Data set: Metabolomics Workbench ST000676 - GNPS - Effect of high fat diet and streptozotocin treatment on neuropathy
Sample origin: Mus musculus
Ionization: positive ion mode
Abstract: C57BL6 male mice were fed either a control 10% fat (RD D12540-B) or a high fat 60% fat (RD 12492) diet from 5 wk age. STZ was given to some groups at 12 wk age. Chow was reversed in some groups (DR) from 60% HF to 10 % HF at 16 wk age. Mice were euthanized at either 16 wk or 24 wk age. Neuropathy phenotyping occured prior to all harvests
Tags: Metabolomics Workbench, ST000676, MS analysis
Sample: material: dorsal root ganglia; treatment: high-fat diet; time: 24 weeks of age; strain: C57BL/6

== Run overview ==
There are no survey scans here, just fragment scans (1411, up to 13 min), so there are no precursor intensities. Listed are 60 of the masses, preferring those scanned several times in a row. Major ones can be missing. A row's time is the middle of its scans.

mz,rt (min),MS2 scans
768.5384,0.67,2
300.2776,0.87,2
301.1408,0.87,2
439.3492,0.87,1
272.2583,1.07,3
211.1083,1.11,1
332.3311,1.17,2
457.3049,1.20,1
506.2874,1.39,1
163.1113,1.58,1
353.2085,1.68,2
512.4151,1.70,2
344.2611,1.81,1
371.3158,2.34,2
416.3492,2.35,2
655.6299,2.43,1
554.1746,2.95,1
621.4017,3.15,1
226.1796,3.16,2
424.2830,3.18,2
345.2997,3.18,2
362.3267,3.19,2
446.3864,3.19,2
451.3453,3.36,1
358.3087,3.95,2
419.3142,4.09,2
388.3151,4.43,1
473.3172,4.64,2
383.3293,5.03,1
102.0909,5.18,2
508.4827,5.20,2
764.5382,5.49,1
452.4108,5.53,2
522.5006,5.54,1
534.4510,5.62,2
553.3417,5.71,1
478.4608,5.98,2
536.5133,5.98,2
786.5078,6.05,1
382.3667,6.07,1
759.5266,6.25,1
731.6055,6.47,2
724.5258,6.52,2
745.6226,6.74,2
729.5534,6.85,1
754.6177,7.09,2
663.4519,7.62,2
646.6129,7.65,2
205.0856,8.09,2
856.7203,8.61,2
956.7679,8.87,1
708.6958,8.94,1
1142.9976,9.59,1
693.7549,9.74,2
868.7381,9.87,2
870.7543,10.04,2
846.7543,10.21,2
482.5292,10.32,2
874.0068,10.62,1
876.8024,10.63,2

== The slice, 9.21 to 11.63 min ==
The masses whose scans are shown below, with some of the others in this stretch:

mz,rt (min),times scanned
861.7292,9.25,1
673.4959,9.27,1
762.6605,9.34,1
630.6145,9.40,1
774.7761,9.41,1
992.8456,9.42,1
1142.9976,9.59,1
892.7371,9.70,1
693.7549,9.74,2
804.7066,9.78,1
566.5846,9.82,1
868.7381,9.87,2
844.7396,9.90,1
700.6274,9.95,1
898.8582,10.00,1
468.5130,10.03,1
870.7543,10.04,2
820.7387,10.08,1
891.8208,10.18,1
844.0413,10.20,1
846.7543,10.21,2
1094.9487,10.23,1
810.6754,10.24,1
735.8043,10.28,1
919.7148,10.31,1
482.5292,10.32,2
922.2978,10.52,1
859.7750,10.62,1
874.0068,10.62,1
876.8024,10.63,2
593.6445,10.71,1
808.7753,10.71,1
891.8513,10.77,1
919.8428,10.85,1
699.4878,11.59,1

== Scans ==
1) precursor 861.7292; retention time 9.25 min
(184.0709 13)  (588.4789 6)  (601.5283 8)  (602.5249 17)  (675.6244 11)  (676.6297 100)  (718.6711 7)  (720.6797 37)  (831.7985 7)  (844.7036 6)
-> Tentative composition C53H98NO7+. What was isolated is the M+1 isotope of that ion.

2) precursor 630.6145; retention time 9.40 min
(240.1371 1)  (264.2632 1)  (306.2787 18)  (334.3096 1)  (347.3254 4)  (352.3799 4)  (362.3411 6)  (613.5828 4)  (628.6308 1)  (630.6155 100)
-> Tentative formulas, best first: C42H80NO2+, score 0.23.

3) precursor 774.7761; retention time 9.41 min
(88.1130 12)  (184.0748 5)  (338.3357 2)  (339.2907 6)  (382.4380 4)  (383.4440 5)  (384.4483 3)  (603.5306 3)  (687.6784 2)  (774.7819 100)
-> Low-mass fragments fit 88.1130 C5H14N+.

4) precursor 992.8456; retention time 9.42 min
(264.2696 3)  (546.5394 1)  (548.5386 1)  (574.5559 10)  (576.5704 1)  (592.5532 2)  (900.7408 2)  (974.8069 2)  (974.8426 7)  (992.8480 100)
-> Probably HexCer 54:3;O3, C60H113NO9, as [M+H]+. Confidence 0.73.
Peak assignments:
  264.2696: C18H34N+
  548.5386: C36H70NO2+
  574.5559: C38H72NO2+
  576.5704: C38H74NO2+
  974.8069: C60H110O9+•
  974.8426: C60H112NO8+ loss of H2O
  992.8480: precursor

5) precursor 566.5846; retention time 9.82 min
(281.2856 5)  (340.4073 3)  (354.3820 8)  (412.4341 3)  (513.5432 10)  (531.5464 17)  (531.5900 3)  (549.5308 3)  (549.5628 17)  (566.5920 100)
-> Mass differences fit H2O + NH3 to 531.5464.

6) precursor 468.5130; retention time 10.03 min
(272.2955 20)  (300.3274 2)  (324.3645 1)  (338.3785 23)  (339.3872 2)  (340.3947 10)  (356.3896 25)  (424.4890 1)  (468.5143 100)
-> Ion C31H66NO+, likely [M]+ of C31H66NO; structure open. Confidence 0.74. Likely class: Organonitrogen compounds.
Peak assignments:
  272.2955: C17H38NO+
  300.3274: C19H42NO+
  338.3785: C23H48N+
  340.3947: C23H50N+
  356.3896: C23H50NO+
  424.4890: C29H62N+ loss of C2H4O
  468.5143: precursor

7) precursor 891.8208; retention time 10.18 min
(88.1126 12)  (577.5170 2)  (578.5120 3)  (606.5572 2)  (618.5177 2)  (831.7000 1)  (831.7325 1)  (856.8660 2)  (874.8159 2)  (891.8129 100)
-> Tentative composition C56H108NO6+. What was isolated is the M+1 isotope of that ion. Confidence 0.72.

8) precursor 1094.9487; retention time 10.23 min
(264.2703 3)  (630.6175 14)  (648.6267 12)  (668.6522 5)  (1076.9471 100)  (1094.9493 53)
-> [M+H]+ of C66H127NO10; a weak lead is CCCCCCCCCCCCCC=CC(O)C(COC1OC(CO)C(O)C(O)C1OC(=O)CCCCCCCCCCCCC)NC(=O)C(O)CCCCCCCCCCCCCCCCCCCCCCCCCC or something close to it. Confidence 0.52. Likely class: Sphingolipids. This scan alone may not settle the call.
Peak assignments:
  630.6175: C42H80NO2+
  648.6267: C42H82NO3+
  668.6522: C42H86NO4+
  1076.9471: C66H126NO9+ loss of H2O
  1094.9493: precursor

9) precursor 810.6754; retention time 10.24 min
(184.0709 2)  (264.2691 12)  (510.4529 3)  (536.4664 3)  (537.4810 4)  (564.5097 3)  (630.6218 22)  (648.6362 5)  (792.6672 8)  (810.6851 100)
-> Ion C48H92NO8+, likely [M+H]+ of C48H91NO8; structure open. This scan alone may not settle the call. Confidence 0.77.
Peak assignments:
  264.2691: C18H34N+
  510.4529: C31H60NO4+
  536.4664: C33H62NO4+
  630.6218: C42H80NO2+
  792.6672: C48H90NO7+ loss of H2O
  810.6851: precursor

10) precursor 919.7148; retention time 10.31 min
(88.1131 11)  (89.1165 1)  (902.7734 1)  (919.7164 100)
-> Tentative composition C57H100KO6+. This ion alone may not settle the call.

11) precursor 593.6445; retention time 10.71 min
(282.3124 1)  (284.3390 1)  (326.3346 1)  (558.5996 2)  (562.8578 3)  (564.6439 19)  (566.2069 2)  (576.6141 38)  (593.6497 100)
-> Tentative composition C40H82NO+. What was isolated is the M+1 isotope of that ion.

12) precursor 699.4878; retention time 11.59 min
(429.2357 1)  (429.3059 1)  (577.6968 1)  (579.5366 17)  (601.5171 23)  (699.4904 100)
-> Ion C37H73NaO8P+, likely [M+Na]+ of C37H73O8P; structure open. Confidence 0.80.
Peak assignments:
  601.5171: C37H70NaO4+ loss of H3PO4
  699.4904: precursor

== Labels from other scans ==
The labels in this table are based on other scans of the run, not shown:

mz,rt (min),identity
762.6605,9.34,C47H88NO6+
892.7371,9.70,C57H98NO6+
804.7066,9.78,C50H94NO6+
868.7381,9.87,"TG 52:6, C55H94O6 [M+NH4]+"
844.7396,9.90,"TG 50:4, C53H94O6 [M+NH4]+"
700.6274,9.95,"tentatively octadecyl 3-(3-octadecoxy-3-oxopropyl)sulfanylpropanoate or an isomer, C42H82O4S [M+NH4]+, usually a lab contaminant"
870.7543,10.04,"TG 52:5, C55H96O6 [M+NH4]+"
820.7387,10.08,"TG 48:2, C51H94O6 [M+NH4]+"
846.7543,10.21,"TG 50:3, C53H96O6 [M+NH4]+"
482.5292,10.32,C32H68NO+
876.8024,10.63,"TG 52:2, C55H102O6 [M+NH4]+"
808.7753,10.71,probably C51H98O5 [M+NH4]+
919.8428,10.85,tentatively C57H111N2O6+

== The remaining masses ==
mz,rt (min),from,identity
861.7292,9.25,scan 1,perhaps an isotope peak of C53H98NO7+
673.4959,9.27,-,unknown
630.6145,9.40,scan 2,unknown
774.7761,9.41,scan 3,unknown
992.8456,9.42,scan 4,"likely HexCer 54:3;O3, C60H113NO9 [M+H]+"
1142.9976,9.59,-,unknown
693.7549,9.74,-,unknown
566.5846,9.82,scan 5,unknown
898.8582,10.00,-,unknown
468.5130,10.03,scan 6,probably C31H66NO [M]+
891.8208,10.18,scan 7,perhaps an isotope peak of C56H108NO6+
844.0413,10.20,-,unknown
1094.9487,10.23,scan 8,"tentatively CCCCCCCCCCCCCC=CC(O)C(COC1OC(CO)C(O)C(O)C1OC(=O)CCCCCCCCCCCCC)NC(=O)C(O)CCCCCCCCCCCCCCCCCCCCCCCCCC or an isomer, C66H127NO10 [M+H]+"
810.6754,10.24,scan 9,probably C48H91NO8 [M+H]+
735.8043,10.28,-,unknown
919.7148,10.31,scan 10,tentatively C57H100KO6+
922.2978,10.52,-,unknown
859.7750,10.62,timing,probably [M+H]+ of the molecule that gives 876.8024 (TG 52:2)
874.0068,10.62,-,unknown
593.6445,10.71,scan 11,perhaps an isotope peak of C40H82NO+
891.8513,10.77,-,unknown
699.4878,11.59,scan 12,probably C37H73O8P [M+Na]+

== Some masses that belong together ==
- At 10.63 min, 2 masses probably come from one molecule, TG 52:2 (C55H102O6): 876.8024 [M+NH4]+ and 859.7750 [M+H]+.